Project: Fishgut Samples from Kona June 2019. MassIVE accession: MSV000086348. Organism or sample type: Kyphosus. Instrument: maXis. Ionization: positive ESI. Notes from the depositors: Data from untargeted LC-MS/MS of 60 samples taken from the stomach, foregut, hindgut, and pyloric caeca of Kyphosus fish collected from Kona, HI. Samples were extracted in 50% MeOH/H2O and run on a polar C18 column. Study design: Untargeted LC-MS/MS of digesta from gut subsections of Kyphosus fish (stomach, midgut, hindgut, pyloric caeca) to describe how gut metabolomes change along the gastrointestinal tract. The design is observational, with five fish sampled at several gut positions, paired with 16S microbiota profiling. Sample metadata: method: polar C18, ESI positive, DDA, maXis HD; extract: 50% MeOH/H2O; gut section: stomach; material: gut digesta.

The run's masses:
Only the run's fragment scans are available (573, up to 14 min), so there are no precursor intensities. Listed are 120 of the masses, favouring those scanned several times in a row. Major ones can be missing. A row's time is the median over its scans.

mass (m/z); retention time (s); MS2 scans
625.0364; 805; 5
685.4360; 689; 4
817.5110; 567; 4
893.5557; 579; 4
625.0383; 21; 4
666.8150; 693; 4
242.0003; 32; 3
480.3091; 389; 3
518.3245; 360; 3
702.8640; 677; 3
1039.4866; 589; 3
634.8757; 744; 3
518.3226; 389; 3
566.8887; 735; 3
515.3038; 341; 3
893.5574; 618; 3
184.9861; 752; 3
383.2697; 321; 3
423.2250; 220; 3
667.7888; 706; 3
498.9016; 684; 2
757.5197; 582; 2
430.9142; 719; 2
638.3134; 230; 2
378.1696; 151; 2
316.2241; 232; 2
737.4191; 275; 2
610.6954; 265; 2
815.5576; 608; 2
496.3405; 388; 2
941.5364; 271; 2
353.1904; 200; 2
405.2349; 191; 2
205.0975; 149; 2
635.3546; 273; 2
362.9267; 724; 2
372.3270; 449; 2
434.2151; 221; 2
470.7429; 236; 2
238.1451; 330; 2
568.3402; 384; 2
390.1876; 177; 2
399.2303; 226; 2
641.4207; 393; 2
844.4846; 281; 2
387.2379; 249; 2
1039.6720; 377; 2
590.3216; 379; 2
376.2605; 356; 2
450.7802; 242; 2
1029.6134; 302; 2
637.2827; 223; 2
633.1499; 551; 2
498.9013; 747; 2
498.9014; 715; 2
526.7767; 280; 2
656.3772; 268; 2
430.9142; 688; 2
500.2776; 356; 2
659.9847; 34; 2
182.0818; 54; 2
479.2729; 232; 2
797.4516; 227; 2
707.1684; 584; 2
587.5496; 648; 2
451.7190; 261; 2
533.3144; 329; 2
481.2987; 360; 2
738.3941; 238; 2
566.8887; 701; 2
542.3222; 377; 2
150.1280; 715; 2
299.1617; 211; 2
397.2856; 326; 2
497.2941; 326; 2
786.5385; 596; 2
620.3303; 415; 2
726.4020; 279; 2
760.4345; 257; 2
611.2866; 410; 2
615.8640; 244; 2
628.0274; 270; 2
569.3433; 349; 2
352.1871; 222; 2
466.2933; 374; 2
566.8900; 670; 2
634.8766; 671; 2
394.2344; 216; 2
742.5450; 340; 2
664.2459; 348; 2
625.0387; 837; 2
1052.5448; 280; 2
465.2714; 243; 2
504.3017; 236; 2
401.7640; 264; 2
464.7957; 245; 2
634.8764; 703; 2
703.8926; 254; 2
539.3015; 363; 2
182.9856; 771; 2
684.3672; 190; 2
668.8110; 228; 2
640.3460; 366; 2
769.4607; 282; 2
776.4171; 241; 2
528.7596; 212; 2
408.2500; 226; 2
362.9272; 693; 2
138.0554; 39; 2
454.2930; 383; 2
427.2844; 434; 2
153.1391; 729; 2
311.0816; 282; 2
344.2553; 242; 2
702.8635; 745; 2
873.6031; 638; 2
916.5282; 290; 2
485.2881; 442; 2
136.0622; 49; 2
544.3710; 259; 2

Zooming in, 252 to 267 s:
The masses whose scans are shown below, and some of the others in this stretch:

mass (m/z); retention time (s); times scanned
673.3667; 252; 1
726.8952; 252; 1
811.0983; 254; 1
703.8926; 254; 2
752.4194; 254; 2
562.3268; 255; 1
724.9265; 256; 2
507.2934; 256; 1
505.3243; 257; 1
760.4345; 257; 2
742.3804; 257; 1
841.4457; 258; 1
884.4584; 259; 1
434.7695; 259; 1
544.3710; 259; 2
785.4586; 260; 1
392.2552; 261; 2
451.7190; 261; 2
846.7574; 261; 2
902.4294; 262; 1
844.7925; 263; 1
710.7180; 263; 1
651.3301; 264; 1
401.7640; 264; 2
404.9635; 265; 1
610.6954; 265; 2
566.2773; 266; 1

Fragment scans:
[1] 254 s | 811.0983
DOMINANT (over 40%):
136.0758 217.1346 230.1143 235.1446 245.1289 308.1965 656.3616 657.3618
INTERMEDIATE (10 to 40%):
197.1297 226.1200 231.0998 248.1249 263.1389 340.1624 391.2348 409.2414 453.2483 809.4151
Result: Formula: undetermined. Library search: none.

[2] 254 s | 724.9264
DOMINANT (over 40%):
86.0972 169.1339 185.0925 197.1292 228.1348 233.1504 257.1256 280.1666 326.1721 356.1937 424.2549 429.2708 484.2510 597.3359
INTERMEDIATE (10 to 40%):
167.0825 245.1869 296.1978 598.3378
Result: Fragments with one fitting formula: 86.0972 C5H12N+. Commonly read as 86.0972 (leucine or isoleucine immonium), though other structures fit. Formula: undetermined. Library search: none.

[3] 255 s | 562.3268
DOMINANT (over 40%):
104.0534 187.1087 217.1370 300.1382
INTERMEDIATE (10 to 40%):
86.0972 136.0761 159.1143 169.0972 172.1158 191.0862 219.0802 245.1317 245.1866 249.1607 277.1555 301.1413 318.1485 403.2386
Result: Best ion formula, uncertain: C25H48N5O7S+. Estimated probability 0.54.
Peaks: 86.0972 C5H12N+; 104.0534 C4H10NS+; 136.0761 C8H10NO+; 159.1143 C7H15N2O2+; 169.0972 C8H13N2O2+; 172.1158 C9H18NS+; 187.1087 C8H15N2O3+; 217.1370 C10H21N2OS+; 245.1866 C12H25N2O3+; 249.1607 C14H21N2O2+; 277.1555 C15H21N2O3+; 318.1485 C13H24N3O4S+; 403.2386 C18H35N4O4S+

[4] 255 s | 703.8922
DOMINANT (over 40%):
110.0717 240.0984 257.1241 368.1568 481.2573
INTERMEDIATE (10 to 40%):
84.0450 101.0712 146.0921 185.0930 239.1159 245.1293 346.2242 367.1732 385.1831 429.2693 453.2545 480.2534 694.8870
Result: Fragments with one fitting formula: 146.0921 C5H12N3O2+, 101.0712 C4H9N2O+, 84.0450 C4H6NO+. Commonly read as 84.0450 (glutamate or glutamine fragment), though other structures fit. Formula: undetermined. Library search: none.

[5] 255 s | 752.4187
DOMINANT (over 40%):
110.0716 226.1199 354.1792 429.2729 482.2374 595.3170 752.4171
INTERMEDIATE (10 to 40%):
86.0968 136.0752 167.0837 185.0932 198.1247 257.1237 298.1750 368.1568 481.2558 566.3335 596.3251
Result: Fragments with one fitting formula: 110.0716 C5H8N3+, 86.0968 C5H12N+. Commonly read as 110.0716 (histidine immonium), 86.0968 (leucine or isoleucine immonium), though other structures fit. Formula: undetermined. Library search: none.

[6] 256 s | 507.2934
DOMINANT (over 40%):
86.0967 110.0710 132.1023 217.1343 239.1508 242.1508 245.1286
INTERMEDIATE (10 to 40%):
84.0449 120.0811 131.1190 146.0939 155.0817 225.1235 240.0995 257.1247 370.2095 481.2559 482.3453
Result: Best ion formula, uncertain: C24H39N6O6+. Estimated probability 0.54.
Peaks: 84.0449 C4H6NO+; 86.0967 C5H12N+; 110.0710 C5H8N3+; 120.0811 C8H10N+; 131.1190 C6H15N2O+; 132.1023 C6H14NO2+; 146.0939 C5H12N3O2+; 155.0817 C7H11N2O2+; 217.1343 C13H17N2O+; 225.1235 C11H17N2O3+; 240.0995 C10H14N3O4+; 242.1508 C11H20N3O3+; 245.1286 C14H17N2O2+; 257.1247 C10H17N4O4+; 370.2095 C16H28N5O5+

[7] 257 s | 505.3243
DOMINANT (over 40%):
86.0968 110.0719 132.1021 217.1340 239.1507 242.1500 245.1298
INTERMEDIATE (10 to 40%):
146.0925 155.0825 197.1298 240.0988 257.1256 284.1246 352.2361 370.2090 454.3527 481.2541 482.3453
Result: Fragments with one fitting formula: 146.0925 C5H12N3O2+, 86.0968 C5H12N+. Commonly read as 86.0968 (leucine or isoleucine immonium), though other structures fit. Formula: undetermined. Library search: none.

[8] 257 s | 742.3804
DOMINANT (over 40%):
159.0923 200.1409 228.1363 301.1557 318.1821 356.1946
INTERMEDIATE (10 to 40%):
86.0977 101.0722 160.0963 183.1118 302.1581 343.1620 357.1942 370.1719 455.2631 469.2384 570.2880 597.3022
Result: Fragments with one fitting formula: 159.0923 C10H11N2+, 101.0722 C4H9N2O+. Commonly read as 159.0923 (tryptophan immonium), though other structures fit. Formula: undetermined. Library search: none.

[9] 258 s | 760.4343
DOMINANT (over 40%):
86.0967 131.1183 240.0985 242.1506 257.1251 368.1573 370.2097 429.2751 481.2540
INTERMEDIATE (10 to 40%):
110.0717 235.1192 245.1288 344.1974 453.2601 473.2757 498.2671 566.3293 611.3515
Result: Fragments with one fitting formula: 86.0967 C5H12N+. Commonly read as 86.0967 (leucine or isoleucine immonium), though other structures fit. Formula: undetermined. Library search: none.

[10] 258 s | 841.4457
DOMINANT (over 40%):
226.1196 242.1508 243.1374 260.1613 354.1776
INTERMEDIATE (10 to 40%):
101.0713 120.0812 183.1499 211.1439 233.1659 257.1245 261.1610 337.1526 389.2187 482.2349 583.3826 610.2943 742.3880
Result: Fragments with one fitting formula: 120.0812 C8H10N+, 101.0713 C4H9N2O+. Commonly read as 120.0812 (phenylalanine immonium), though other structures fit. Formula: undetermined. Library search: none.

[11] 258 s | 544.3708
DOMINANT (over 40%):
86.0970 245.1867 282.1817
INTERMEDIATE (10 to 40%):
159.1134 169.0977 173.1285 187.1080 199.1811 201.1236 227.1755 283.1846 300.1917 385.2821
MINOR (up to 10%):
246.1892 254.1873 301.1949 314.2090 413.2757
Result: Likely formula C26H49N5O7 ([M+H]+, ion C26H50N5O7+). Estimated probability 0.99.
Peaks: 86.0970 C5H12N+; 159.1134 C7H15N2O2+; 169.0977 C8H13N2O2+; 173.1285 C8H17N2O2+; 187.1080 C8H15N2O3+; 199.1811 C11H23N2O+; 201.1236 C9H17N2O3+; 227.1755 C12H23N2O2+; 245.1867 C12H25N2O3+; 254.1873 C13H24N3O2+; 282.1817 C14H24N3O3+; 300.1917 C14H26N3O4+; 314.2090 C15H28N3O4+; 385.2821 C19H37N4O4+; 413.2757 C20H37N4O5+

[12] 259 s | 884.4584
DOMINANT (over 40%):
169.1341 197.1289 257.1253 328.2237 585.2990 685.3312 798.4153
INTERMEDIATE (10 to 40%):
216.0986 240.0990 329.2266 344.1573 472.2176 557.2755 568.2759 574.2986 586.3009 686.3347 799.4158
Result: Formula: undetermined. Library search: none.

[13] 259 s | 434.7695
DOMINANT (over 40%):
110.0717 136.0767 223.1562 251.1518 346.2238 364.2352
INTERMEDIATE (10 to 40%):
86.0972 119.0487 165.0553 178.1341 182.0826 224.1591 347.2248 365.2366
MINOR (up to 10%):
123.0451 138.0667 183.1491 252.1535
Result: Fragments with one fitting formula: 138.0667 C6H8N3O+, 136.0767 C8H10NO+, 123.0451 C7H7O2+, 110.0717 C5H8N3+, 86.0972 C5H12N+. Commonly read as 136.0767 (tyrosine immonium), 110.0717 (histidine immonium), though other structures fit. Formula: undetermined. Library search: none.

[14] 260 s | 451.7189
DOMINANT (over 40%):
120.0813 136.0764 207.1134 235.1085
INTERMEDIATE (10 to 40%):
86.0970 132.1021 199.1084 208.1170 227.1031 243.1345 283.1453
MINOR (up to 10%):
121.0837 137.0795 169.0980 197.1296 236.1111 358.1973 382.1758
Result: Fragments with one fitting formula: 136.0764 C8H10NO+, 120.0813 C8H10N+, 86.0970 C5H12N+. Commonly read as 136.0764 (tyrosine immonium), 120.0813 (phenylalanine immonium), 86.0970 (leucine or isoleucine immonium), though other structures fit. Formula: undetermined. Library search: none.

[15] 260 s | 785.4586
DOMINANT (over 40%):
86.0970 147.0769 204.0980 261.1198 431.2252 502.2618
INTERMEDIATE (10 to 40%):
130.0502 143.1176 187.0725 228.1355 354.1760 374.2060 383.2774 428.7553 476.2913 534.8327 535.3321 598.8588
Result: Fragments with one fitting formula: 147.0769 C5H11N2O3+, 130.0502 C5H8NO3+, 86.0970 C5H12N+. Commonly read as 86.0970 (leucine or isoleucine immonium), though other structures fit. Formula: undetermined. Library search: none.

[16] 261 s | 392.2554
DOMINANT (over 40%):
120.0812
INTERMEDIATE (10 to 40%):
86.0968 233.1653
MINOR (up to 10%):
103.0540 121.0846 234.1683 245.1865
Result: Tentatively Phe-Leu-Ile, CCC(C)C(NC(=O)C(CC(C)C)NC(=O)C(N)Cc1ccccc1)C(=O)O or a related isomer (C21H33N3O4, [M+H]+). Estimated probability 0.53. Likely class: Polypeptides.
Peaks: 86.0968 C5H12N+; 120.0812 C8H10N+; 233.1653 C14H21N2O+; 245.1865 C12H25N2O3+

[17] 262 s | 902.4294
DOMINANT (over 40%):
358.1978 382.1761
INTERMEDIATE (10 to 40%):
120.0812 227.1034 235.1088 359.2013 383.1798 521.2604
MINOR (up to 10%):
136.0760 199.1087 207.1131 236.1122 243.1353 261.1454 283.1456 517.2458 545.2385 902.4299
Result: Tentatively CC(C)CC(NC(=O)C(CCC(=O)O)NC(=O)C1CCCN1C(=O)C(Cc1ccc(O)cc1)NC(=O)C(Cc1ccccc1)NC(=O)C(Cc1ccc(O)cc1)NC(=O)C(C)N)C(=O)O or a related isomer (C46H59N7O12, [M+H]+). Estimated probability 0.52.
Possible structures for C46H59N7O12 [M+H]+ (probability): 0.40 CC(C)CC(NC(=O)C(CCC(=O)O)NC(=O)C1CCCN1C(=O)C(Cc1ccc(O)cc1)NC(=O)C(Cc1ccccc1)NC(=O)C(Cc1ccc(O)cc1)NC(=O)C(C)N)C(=O)O; 0.60 something else
Peaks: 120.0812 C8H10N+; 136.0760 C8H10NO+; 199.1087 C9H15N2O3+; 207.1131 C11H15N2O2+; 227.1034 C10H15N2O4+; 235.1088 C12H15N2O3+; 283.1456 C17H19N2O2+; 358.1978 C16H28N3O6+; 902.4299 C46H60N7O12+ (precursor)

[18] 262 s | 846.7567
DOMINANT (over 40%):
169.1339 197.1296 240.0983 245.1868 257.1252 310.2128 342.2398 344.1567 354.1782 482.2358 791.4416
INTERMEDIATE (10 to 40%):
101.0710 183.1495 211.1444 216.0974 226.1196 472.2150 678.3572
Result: Best ion formula, uncertain: C53H100NO6+. Much of the strong signal is not assigned to this ion.

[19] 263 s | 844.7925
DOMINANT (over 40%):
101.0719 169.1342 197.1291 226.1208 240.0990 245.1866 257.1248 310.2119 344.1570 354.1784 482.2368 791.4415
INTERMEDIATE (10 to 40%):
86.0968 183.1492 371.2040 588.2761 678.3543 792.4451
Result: Fragments with one fitting formula: 101.0719 C4H9N2O+, 86.0968 C5H12N+. Commonly read as 86.0968 (leucine or isoleucine immonium), though other structures fit. Formula: undetermined. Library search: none.

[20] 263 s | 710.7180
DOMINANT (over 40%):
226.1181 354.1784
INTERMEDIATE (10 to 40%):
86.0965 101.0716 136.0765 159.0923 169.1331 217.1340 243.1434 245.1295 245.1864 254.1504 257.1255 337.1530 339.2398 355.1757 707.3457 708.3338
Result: Fragments with one fitting formula: 159.0923 C10H11N2+, 136.0765 C8H10NO+, 101.0716 C4H9N2O+, 86.0965 C5H12N+. Commonly read as 159.0923 (tryptophan immonium), 136.0765 (tyrosine immonium), 86.0965 (leucine or isoleucine immonium), though other structures fit. Formula: undetermined. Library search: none.

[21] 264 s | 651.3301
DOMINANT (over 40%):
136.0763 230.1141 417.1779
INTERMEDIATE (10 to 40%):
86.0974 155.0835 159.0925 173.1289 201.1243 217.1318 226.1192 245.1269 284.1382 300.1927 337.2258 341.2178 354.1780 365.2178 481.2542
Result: Fragments with one fitting formula: 159.0925 C10H11N2+, 136.0763 C8H10NO+, 86.0974 C5H12N+. Commonly read as 159.0925 (tryptophan immonium), 136.0763 (tyrosine immonium), 86.0974 (leucine or isoleucine immonium), though other structures fit. Formula: undetermined. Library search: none.

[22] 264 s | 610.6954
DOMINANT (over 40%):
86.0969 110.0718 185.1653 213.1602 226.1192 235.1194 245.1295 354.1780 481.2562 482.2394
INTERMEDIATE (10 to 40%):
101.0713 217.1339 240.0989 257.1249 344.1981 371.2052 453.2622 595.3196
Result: Fragments with one fitting formula: 101.0713 C4H9N2O+, 86.0969 C5H12N+. Commonly read as 86.0969 (leucine or isoleucine immonium), though other structures fit. Formula: undetermined. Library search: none.

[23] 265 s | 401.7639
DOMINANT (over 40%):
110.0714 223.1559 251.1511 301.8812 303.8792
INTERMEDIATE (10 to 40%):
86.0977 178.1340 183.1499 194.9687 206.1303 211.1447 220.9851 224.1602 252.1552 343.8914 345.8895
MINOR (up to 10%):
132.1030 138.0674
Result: Fragments with one fitting formula: 132.1030 C6H14NO2+, 110.0714 C5H8N3+. Commonly read as 110.0714 (histidine immonium), though other structures fit. Formula: undetermined. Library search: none.

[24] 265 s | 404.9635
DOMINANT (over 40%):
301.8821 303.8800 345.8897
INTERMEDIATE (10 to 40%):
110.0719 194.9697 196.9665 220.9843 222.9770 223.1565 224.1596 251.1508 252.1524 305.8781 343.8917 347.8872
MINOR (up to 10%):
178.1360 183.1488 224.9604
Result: Reads as inorganic or metal-containing ion. Estimated probability 0.65.

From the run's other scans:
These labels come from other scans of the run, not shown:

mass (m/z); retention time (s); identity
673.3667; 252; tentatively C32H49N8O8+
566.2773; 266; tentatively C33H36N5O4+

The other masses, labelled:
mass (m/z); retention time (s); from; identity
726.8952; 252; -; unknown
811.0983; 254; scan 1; unknown
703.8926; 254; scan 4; unknown
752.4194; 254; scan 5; unknown
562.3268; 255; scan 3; tentatively C25H48N5O7S+
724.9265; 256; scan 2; unknown
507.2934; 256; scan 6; tentatively C24H39N6O6+
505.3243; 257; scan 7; unknown
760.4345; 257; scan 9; unknown
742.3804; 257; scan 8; unknown
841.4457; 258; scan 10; unknown
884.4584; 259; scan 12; unknown
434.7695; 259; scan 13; unknown
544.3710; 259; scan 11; probably C26H49N5O7 [M+H]+
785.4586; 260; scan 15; unknown
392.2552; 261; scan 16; tentatively Phe-Leu-Ile or an isomer, C21H33N3O4 [M+H]+
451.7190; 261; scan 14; unknown
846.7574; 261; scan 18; tentatively C53H100NO6+ (the spectrum may be mixed)
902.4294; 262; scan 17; tentatively CC(C)CC(NC(=O)C(CCC(=O)O)NC(=O)C1CCCN1C(=O)C(Cc1ccc(O)cc1)NC(=O)C(Cc1ccccc1)NC(=O)C(Cc1ccc(O)cc1)NC(=O)C(C)N)C(=O)O or an isomer, C46H59N7O12 [M+H]+
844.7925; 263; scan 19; unknown
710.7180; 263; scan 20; unknown
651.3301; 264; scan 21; unknown
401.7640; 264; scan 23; unknown
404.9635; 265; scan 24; probably an inorganic or metal-containing ion
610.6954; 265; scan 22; unknown